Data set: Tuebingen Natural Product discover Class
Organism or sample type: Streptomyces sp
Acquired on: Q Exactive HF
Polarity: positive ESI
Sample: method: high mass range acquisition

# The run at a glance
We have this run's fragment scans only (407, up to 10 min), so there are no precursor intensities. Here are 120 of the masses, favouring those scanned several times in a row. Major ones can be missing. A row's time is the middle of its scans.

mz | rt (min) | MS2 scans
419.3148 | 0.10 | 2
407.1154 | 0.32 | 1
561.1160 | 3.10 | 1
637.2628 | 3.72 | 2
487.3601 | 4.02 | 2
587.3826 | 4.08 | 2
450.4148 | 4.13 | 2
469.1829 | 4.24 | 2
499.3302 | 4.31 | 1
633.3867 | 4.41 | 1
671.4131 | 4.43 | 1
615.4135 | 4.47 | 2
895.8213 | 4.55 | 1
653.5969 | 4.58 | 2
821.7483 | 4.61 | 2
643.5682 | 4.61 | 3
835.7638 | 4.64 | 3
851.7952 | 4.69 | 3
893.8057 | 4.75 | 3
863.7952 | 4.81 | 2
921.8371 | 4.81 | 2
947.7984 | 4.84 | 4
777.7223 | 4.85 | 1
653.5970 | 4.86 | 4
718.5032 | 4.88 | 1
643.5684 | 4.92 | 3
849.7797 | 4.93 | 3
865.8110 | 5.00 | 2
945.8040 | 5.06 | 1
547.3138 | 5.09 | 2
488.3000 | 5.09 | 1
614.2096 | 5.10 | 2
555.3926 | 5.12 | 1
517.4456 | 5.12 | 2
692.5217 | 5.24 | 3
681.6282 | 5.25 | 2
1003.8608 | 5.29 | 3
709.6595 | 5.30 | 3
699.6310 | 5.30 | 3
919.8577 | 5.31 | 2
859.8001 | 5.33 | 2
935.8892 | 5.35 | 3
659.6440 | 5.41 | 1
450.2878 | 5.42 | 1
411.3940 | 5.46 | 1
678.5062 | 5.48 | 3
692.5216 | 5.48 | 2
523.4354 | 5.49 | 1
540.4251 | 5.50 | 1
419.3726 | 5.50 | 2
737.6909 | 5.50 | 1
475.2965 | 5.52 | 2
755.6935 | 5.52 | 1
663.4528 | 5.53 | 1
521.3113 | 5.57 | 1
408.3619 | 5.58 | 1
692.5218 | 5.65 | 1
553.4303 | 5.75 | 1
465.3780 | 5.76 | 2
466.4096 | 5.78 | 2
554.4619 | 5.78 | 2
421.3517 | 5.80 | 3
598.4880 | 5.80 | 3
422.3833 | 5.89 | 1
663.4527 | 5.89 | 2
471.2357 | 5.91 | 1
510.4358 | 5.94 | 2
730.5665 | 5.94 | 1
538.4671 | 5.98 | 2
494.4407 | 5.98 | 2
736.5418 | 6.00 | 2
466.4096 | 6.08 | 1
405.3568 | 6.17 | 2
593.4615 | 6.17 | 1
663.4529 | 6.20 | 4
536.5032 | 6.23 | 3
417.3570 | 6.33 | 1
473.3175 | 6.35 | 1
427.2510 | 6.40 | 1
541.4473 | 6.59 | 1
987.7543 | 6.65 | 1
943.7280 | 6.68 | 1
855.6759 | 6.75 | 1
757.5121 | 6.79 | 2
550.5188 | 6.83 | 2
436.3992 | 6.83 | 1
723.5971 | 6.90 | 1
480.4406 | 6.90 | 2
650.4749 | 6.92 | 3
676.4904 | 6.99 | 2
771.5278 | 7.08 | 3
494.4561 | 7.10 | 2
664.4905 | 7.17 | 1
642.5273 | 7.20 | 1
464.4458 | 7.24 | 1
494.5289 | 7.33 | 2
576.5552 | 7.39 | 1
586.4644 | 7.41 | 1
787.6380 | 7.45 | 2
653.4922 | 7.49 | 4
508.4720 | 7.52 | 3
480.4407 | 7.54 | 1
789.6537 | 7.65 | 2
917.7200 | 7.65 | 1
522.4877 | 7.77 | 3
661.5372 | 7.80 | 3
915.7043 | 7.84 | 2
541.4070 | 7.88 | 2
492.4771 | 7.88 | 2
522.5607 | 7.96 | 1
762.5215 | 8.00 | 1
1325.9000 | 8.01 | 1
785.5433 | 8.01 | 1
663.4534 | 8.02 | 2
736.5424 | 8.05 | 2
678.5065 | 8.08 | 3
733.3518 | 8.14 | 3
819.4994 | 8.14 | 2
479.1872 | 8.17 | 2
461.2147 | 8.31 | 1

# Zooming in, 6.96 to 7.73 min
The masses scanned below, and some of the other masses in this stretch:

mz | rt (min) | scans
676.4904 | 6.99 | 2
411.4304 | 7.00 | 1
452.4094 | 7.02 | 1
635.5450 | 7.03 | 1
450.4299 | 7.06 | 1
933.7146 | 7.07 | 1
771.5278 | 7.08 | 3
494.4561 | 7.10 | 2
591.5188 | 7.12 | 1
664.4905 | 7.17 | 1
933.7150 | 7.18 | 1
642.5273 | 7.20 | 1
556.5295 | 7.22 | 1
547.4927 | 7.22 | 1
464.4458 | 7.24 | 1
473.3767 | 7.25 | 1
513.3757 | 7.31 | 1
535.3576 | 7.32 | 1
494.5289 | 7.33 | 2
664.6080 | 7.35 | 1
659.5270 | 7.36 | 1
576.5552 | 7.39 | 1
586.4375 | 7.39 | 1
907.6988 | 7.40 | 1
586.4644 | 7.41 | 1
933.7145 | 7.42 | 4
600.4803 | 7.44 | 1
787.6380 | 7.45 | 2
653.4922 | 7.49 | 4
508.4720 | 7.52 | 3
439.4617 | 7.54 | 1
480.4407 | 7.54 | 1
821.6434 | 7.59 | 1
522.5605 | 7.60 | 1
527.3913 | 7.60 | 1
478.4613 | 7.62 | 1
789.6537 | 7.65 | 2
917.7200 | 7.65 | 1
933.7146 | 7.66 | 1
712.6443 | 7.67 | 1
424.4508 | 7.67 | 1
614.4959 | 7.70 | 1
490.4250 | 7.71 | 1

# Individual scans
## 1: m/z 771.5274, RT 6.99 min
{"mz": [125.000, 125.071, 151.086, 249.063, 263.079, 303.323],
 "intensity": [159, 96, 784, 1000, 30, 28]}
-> Small ions: 151.086 C8H11N2O+, 125.071 C6H9N2O+.

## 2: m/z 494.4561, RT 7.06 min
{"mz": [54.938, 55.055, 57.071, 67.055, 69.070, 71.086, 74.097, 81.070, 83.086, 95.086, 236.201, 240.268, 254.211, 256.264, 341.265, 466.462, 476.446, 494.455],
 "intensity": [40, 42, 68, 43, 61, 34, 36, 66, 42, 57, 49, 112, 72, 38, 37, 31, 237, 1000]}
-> Tentative composition C31H60NO3+. (p = 0.79).
Peak formulas, by exact mass:
  55.055: C4H7+
  57.071: C4H9+
  67.055: C5H7+
  69.070: C5H9+
  71.086: C5H11+
  74.097: C4H12N+
  81.070: C6H9+
  83.086: C6H11+
  95.086: C7H11+
  236.201: C15H26NO+
  240.268: C16H34N+
  254.211: C15H28NO2+
  256.264: C16H34NO+
  466.462: C30H60NO2+ (loss of CO)
  476.446: C31H58NO2+ (loss of H2O)
  494.455: C31H60NO3+ (precursor)

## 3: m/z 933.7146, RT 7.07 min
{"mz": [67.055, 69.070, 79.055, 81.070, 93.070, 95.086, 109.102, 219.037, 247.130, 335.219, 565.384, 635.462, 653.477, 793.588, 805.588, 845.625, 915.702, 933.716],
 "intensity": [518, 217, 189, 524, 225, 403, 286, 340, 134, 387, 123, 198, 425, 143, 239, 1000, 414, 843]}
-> Tentative composition C57H98NaO8+.
Peak formulas, by exact mass:
  67.055: C5H7+
  69.070: C5H9+
  79.055: C6H7+
  81.070: C6H9+
  93.070: C7H9+
  95.086: C7H11+
  109.102: C8H13+
  247.130: C13H20NaO3+
  845.625: C52H86NaO7+ (loss of C5H12O)
  933.716: C57H98NaO8+ (precursor)

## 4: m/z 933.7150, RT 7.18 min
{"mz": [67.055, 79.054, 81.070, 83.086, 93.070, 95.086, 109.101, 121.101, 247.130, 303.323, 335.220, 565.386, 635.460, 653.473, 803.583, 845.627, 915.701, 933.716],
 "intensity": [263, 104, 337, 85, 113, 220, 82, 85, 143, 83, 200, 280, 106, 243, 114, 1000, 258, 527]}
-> Tentative composition C57H98NaO8+.
Peak formulas, by exact mass:
  67.055: C5H7+
  79.054: C6H7+
  81.070: C6H9+
  83.086: C6H11+
  93.070: C7H9+
  95.086: C7H11+
  109.101: C8H13+
  121.101: C9H13+
  335.220: C18H32NaO4+
  565.386: C34H54NaO5+
  803.583: C49H80NaO7+ (loss of C8H18O)
  845.627: C52H86NaO7+ (loss of C5H12O)
  933.716: C57H98NaO8+ (precursor)

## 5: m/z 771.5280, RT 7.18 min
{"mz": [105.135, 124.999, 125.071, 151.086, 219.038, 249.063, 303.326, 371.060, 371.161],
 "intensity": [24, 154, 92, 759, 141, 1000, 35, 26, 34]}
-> Small ions: 151.086 C8H11N2O+, 125.071 C6H9N2O+.

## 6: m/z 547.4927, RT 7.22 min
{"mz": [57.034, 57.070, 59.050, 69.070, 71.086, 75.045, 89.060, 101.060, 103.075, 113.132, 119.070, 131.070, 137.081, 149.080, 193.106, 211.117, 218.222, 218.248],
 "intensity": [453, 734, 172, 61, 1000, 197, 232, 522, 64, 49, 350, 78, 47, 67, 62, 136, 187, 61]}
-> Likely formula C32H66O6 ([M+H]+, ion C32H67O6+). (p = 0.94). Likely class: Glycerolipids.
Peak formulas, by exact mass:
  57.034: C3H5O+
  57.070: C4H9+
  59.050: C3H7O+
  69.070: C5H9+
  71.086: C5H11+
  75.045: C3H7O2+
  101.060: C5H9O2+
  103.075: C5H11O2+
  113.132: C8H17+
  119.070: C5H11O3+
  131.070: C6H11O3+
  137.081: C5H13O4+
  149.080: C6H13O4+
  193.106: C8H17O5+
  211.117: C8H19O6+
Structure candidates for C32H66O6 [M+H]+, most likely first:
  CCCCCCCCCCCCOCC(O)COCCOCC(O)COCCCCCCCCCCCC, p=0.18
  none of these, p=0.82

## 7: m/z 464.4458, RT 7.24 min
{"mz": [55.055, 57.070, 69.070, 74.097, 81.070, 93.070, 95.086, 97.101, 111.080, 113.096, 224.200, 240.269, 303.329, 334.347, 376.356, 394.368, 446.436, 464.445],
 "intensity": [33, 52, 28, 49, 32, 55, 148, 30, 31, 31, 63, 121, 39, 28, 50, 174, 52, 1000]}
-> Tentative composition C30H58NO2+. (p = 0.58).
Peak formulas, by exact mass:
  55.055: C4H7+
  57.070: C4H9+
  69.070: C5H9+
  74.097: C4H12N+
  81.070: C6H9+
  93.070: C7H9+
  95.086: C7H11+
  97.101: C7H13+
  111.080: C7H11O+
  113.096: C7H13O+
  240.269: C16H34N+
  334.347: C23H44N+ (loss of C7H14O2)
  394.368: C25H48NO2+ (loss of C5H10)
  446.436: C30H56NO+ (loss of H2O)
  464.445: C30H58NO2+ (precursor)

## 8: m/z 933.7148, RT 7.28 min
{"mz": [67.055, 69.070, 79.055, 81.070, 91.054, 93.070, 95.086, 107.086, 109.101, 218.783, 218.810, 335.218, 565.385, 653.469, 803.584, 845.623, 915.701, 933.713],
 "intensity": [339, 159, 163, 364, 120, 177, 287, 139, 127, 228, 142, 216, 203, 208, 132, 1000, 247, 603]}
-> Tentative composition C57H98NaO8+.

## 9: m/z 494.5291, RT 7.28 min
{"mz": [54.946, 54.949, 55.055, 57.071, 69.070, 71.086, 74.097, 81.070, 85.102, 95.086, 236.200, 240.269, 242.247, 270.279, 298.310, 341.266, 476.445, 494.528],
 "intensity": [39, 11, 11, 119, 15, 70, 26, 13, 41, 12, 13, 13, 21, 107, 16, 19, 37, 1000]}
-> Likely formula C33H67NO ([M+H]+, ion C33H68NO+). (p = 0.91).
Peak formulas, by exact mass:
  55.055: C4H7+
  57.071: C4H9+
  69.070: C5H9+
  71.086: C5H11+
  74.097: C4H12N+
  81.070: C6H9+
  85.102: C6H13+
  95.086: C7H11+
  240.269: C16H34N+
  270.279: C17H36NO+
  494.528: C33H68NO+ (precursor)

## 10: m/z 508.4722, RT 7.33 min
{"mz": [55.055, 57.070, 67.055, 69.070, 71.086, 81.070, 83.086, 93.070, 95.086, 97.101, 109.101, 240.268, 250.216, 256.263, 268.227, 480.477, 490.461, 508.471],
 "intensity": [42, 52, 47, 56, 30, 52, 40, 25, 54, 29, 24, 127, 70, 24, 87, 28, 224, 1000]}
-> Tentative composition C32H62NO3+. (p = 0.77).
Peak formulas, by exact mass:
  55.055: C4H7+
  57.070: C4H9+
  67.055: C5H7+
  69.070: C5H9+
  71.086: C5H11+
  81.070: C6H9+
  83.086: C6H11+
  93.070: C7H9+
  95.086: C7H11+
  97.101: C7H13+
  109.101: C8H13+
  240.268: C16H34N+
  250.216: C16H28NO+
  256.263: C16H34NO+
  268.227: C16H30NO2+
  508.471: C32H62NO3+ (precursor)

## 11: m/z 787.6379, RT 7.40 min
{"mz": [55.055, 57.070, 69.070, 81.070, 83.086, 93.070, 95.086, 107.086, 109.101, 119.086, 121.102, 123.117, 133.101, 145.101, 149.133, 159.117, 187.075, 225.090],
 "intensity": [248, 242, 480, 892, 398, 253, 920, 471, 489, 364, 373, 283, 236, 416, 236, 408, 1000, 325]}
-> Tentative composition C56H83O2+. (p = 0.82). Likely class: Prenol lipids.
Peak formulas, by exact mass:
  55.055: C4H7+
  57.070: C4H9+
  69.070: C5H9+
  81.070: C6H9+
  83.086: C6H11+
  93.070: C7H9+
  95.086: C7H11+
  107.086: C8H11+
  109.101: C8H13+
  119.086: C9H11+
  121.102: C9H13+
  123.117: C9H15+
  133.101: C10H13+
  145.101: C11H13+
  149.133: C11H17+
  159.117: C12H15+
  187.075: C12H11O2+

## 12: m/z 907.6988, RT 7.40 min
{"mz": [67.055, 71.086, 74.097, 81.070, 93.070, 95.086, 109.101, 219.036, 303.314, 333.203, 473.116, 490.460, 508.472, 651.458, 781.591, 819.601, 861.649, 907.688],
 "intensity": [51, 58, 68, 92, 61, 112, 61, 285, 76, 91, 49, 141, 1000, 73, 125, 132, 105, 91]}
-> Small ions: 109.101 C8H13+, 95.086 C7H11+, 93.070 C7H9+, 81.070 C6H9+, 74.097 C4H12N+, 71.086 C5H11+, 67.055 C5H7+.

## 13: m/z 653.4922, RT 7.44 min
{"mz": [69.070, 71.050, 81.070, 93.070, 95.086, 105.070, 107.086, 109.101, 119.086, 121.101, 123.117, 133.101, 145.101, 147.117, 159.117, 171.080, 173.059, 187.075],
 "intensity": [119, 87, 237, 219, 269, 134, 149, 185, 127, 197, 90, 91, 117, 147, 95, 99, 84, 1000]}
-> Small ions: 159.117 C12H15+, 145.101 C11H13+, 133.101 C10H13+, 123.117 C9H15+, 121.101 C9H13+, 119.086 C9H11+, 109.101 C8H13+, 107.086 C8H11+, 105.070 C8H9+, 95.086 C7H11+, 93.070 C7H9+, 81.070 C6H9+, 71.050 C4H7O+.

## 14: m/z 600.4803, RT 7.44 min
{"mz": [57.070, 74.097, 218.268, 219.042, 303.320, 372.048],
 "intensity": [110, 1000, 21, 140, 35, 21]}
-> Small ions: 74.097 C4H12N+. Ranked ion formulas (unconfirmed): C32H67NNaO7+ 0.09.

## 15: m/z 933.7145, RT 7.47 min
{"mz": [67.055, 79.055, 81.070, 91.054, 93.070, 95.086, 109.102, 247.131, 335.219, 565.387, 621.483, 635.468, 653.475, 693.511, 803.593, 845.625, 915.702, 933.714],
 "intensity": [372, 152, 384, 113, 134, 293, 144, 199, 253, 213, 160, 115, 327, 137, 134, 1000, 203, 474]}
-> Tentative composition C57H98NaO8+. (p = 0.65).
Peak formulas, by exact mass:
  67.055: C5H7+
  79.055: C6H7+
  81.070: C6H9+
  91.054: C7H7+
  93.070: C7H9+
  95.086: C7H11+
  109.102: C8H13+
  247.131: C13H20NaO3+
  335.219: C18H32NaO4+
  565.387: C34H54NaO5+
  635.468: C41H63O5+
  653.475: C39H66NaO6+
  693.511: C44H69O6+
  933.714: C57H98NaO8+ (precursor)

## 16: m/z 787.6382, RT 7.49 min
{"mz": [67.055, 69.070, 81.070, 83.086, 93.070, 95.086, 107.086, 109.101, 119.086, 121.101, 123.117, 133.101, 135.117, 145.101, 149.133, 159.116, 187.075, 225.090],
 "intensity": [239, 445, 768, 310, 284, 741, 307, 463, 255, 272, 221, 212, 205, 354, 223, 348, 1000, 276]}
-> Likely formula C56H82O2 ([M+H]+, ion C56H83O2+). (p = 0.78). Likely class: Prenol lipids.
Peak formulas, by exact mass:
  67.055: C5H7+
  69.070: C5H9+
  81.070: C6H9+
  83.086: C6H11+
  93.070: C7H9+
  95.086: C7H11+
  107.086: C8H11+
  109.101: C8H13+
  119.086: C9H11+
  121.101: C9H13+
  123.117: C9H15+
  133.101: C10H13+
  135.117: C10H15+
  145.101: C11H13+
  149.133: C11H17+
  159.116: C12H15+
  187.075: C12H11O2+
Structure candidates for C56H82O2 [M+H]+, most likely first:
  beta-dihydromenaquinone-9, CC(C)=CCCC(C)=CCCC(C)=CCCC(C)=CCCC(C)=CCCC(C)=CCCC(C)=CCCC(C)CCCC(C)=CCC1=C(C)C(=O)c2ccccc2C1=O, p=0.16
  none of these, p=0.84

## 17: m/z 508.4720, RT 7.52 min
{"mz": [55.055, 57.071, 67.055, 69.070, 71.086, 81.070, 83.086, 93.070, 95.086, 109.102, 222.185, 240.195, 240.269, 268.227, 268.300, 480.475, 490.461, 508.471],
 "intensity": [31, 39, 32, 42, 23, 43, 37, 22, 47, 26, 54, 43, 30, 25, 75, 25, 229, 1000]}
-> Composition C32H62NO3+; not identified further. (p = 0.93).
Peak formulas, by exact mass:
  55.055: C4H7+
  57.071: C4H9+
  67.055: C5H7+
  69.070: C5H9+
  71.086: C5H11+
  81.070: C6H9+
  83.086: C6H11+
  93.070: C7H9+
  95.086: C7H11+
  109.102: C8H13+
  222.185: C14H24NO+
  240.269: C16H34N+
  268.227: C16H30NO2+
  268.300: C18H38N+
  490.461: C32H60NO2+ (loss of H2O)
  508.471: C32H62NO3+ (precursor)

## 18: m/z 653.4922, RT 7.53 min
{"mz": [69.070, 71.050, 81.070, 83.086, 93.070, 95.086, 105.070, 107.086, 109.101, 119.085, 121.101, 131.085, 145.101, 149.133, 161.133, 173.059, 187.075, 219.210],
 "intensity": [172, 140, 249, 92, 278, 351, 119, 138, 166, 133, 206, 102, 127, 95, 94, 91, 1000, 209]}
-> Ranked ion formulas (unconfirmed): C45H65O3+ 0.74. If right, neutral C45H64O3, [M+H]+. If C45H65O3+: assigned ions: 187.075 C12H11O2+, 173.059 C11H9O2+, 161.133 C12H17+, 149.133 C11H17+, 145.101 C11H13+, 131.085 C10H11+, 121.101 C9H13+, 119.085 C9H11+, 109.101 C8H13+, 107.086 C8H11+, 105.070 C8H9+, 95.086 C7H11+, 93.070 C7H9+, 83.086 C6H11+, 81.070 C6H9+, 71.050 C4H7O+, 69.070 C5H9+.

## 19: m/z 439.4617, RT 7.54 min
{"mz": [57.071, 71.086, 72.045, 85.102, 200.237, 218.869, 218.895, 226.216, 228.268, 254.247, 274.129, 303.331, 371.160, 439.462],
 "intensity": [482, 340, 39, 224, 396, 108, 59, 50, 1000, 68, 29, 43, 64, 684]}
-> Likely formula C28H58N2O ([M+H]+, ion C28H59N2O+). (p = 0.98). Likely class: Organic carbonic acids and derivatives.
Peak formulas, by exact mass:
  57.071: C4H9+
  71.086: C5H11+
  85.102: C6H13+
  200.237: C13H30N+
  226.216: C14H28NO+
  228.268: C15H34N+
  439.462: C28H59N2O+ (precursor)
Structure candidates for C28H58N2O [M+H]+, most likely first:
  CCCCCCCCCCCCCCCNC(=O)NCCCCCCCCCCCC (in silico), p=0.11
  none of these, p=0.89

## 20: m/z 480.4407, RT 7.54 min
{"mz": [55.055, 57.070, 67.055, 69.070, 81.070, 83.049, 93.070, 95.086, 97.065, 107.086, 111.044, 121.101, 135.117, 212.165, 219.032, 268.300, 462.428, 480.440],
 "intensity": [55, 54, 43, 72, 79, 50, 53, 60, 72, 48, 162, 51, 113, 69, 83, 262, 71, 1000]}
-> Likely formula C30H57NO3 ([M+H]+, ion C30H58NO3+). (p = 0.79).
Peak formulas, by exact mass:
  55.055: C4H7+
  57.070: C4H9+
  67.055: C5H7+
  69.070: C5H9+
  81.070: C6H9+
  83.049: C5H7O+
  93.070: C7H9+
  95.086: C7H11+
  97.065: C6H9O+
  107.086: C8H11+
  111.044: C6H7O2+
  121.101: C9H13+
  135.117: C10H15+
  212.165: C12H22NO2+
  268.300: C18H38N+
  480.440: C30H58NO3+ (precursor)
Structure candidates for C30H57NO3 [M+H]+, most likely first:
  CCCCCCCCC=CCCCCCCCCNC(=O)CCCCCCCCCCC(=O)O (in silico), p=0.10
  none of these, p=0.90

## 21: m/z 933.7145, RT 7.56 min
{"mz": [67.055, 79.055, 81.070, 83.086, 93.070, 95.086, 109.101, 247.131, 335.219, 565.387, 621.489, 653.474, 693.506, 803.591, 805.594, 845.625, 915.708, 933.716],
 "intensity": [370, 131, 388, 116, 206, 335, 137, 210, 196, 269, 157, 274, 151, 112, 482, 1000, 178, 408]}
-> Tentative composition C57H98NaO8+. (p = 0.65).
Peak formulas, by exact mass:
  67.055: C5H7+
  79.055: C6H7+
  81.070: C6H9+
  83.086: C6H11+
  93.070: C7H9+
  95.086: C7H11+
  109.101: C8H13+
  247.131: C13H20NaO3+
  565.387: C34H54NaO5+
  621.489: C41H65O4+
  693.506: C42H70NaO6+
  805.594: C49H82NaO7+ (loss of C8H16O)
  915.708: C57H96NaO7+ (loss of H2O)
  933.716: C57H98NaO8+ (precursor)

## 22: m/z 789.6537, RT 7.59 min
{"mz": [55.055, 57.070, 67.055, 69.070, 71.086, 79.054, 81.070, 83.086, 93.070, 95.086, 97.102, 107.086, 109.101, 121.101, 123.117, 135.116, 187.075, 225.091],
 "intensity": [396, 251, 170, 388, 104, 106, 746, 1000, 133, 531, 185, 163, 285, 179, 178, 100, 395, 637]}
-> Likely formula C56H84O2 ([M+H]+, ion C56H85O2+). (p = 0.75).
Peak formulas, by exact mass:
  55.055: C4H7+
  57.070: C4H9+
  67.055: C5H7+
  69.070: C5H9+
  71.086: C5H11+
  79.054: C6H7+
  81.070: C6H9+
  83.086: C6H11+
  93.070: C7H9+
  95.086: C7H11+
  97.102: C7H13+
  107.086: C8H11+
  109.101: C8H13+
  121.101: C9H13+
  123.117: C9H15+
  135.116: C10H15+
  187.075: C12H11O2+
  225.091: C15H13O2+

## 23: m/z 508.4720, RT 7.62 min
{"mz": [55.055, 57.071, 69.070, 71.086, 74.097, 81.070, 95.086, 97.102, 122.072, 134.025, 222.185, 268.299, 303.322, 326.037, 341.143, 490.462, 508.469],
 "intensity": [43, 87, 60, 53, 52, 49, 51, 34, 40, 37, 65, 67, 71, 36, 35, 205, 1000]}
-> Neutral losses: H2O to 490.462. Small ions: 97.102 C7H13+, 95.086 C7H11+, 81.070 C6H9+, 74.097 C4H12N+, 69.070 C5H9+.

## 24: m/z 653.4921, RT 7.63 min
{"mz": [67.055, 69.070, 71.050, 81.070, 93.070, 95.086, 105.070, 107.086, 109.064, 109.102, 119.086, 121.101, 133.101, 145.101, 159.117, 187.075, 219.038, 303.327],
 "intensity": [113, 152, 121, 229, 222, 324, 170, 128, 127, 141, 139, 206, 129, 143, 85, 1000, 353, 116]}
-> Small ions: 145.101 C11H13+, 121.101 C9H13+, 119.086 C9H11+, 109.102 C8H13+, 107.086 C8H11+, 105.070 C8H9+, 95.086 C7H11+, 93.070 C7H9+, 81.070 C6H9+, 71.050 C4H7O+, 69.070 C5H9+, 67.055 C5H7+.

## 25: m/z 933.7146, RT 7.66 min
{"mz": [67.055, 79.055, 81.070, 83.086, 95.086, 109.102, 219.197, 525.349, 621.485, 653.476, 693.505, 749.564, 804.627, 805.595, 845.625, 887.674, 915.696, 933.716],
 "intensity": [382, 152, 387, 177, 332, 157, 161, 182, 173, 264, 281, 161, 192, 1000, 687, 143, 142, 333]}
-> Tentative composition C57H98NaO8+.
Peak formulas, by exact mass:
  67.055: C5H7+
  79.055: C6H7+
  81.070: C6H9+
  83.086: C6H11+
  95.086: C7H11+
  109.102: C8H13+
  621.485: C39H66NaO4+
  653.476: C39H66NaO6+
  693.505: C42H70NaO6+
  804.627: C50H85NaO6+•
  805.595: C49H82NaO7+ (loss of C8H16O)
  887.674: C55H92NaO7+ (loss of C2H6O)
  933.716: C57H98NaO8+ (precursor)

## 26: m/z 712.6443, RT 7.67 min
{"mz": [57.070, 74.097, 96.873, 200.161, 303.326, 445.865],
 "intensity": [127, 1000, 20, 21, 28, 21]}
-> Composition C43H86NO6+; not identified further. (p = 0.90). Likely class: Glycerolipids.
Peak formulas, by exact mass:
  57.070: C4H9+

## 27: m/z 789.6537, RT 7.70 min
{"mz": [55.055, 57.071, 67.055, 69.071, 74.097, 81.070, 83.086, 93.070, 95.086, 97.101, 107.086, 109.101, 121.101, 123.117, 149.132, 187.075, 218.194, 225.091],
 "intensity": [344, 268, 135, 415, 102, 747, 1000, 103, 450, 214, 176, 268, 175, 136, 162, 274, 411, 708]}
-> Tentative composition C56H85O2+. (p = 0.82).
Peak formulas, by exact mass:
  55.055: C4H7+
  57.071: C4H9+
  67.055: C5H7+
  69.071: C5H9+
  81.070: C6H9+
  83.086: C6H11+
  93.070: C7H9+
  95.086: C7H11+
  97.101: C7H13+
  107.086: C8H11+
  109.101: C8H13+
  121.101: C9H13+
  123.117: C9H15+
  149.132: C11H17+
  187.075: C12H11O2+
  225.091: C15H13O2+

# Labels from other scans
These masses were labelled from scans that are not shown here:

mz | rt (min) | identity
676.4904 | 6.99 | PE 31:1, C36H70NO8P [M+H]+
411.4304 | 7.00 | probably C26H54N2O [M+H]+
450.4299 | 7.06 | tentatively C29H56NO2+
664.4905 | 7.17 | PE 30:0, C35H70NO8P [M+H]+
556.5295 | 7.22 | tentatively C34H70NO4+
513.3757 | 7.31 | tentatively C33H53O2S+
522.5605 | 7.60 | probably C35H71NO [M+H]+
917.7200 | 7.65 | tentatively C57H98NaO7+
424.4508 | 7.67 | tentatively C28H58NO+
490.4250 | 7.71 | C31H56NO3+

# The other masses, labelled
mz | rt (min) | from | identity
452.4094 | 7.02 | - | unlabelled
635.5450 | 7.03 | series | probably a PEG-type polymer or detergent, one of a series with steps of C2H4O
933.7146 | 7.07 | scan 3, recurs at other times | tentatively C57H98NaO8+ (perhaps background, or a peak's tail)
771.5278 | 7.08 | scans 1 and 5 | unlabelled
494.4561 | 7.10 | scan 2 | tentatively C31H60NO3+
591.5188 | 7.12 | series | probably a PEG-type polymer or detergent, one of a series with steps of C2H4O
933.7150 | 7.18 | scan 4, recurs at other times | tentatively C57H98NaO8+ (perhaps background, or a peak's tail)
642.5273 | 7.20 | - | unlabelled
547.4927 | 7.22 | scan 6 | probably C32H66O6 [M+H]+, in a PEG-type series, so probably a contaminant
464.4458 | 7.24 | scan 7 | tentatively C30H58NO2+
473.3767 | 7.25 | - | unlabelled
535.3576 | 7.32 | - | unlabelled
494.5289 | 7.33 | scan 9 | probably C33H67NO [M+H]+
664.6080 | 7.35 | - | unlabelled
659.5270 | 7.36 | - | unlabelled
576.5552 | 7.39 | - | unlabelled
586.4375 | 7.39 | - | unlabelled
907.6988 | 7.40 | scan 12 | unlabelled
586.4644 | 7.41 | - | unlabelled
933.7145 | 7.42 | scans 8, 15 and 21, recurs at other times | tentatively C57H98NaO8+ (perhaps background, or a peak's tail)
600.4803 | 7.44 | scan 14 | unlabelled
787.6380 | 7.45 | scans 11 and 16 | probably C56H82O2 [M+H]+
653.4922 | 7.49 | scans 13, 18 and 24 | unlabelled
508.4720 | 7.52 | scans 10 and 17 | tentatively C32H62NO3+
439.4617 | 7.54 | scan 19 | probably C28H58N2O [M+H]+
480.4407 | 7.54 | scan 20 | probably C30H57NO3 [M+H]+
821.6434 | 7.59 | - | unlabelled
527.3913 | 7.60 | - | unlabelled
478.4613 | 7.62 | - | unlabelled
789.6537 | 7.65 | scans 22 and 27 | probably C56H84O2 [M+H]+
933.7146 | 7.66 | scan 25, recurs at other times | tentatively C57H98NaO8+ (perhaps background, or a peak's tail)
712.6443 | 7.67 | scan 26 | C43H86NO6+
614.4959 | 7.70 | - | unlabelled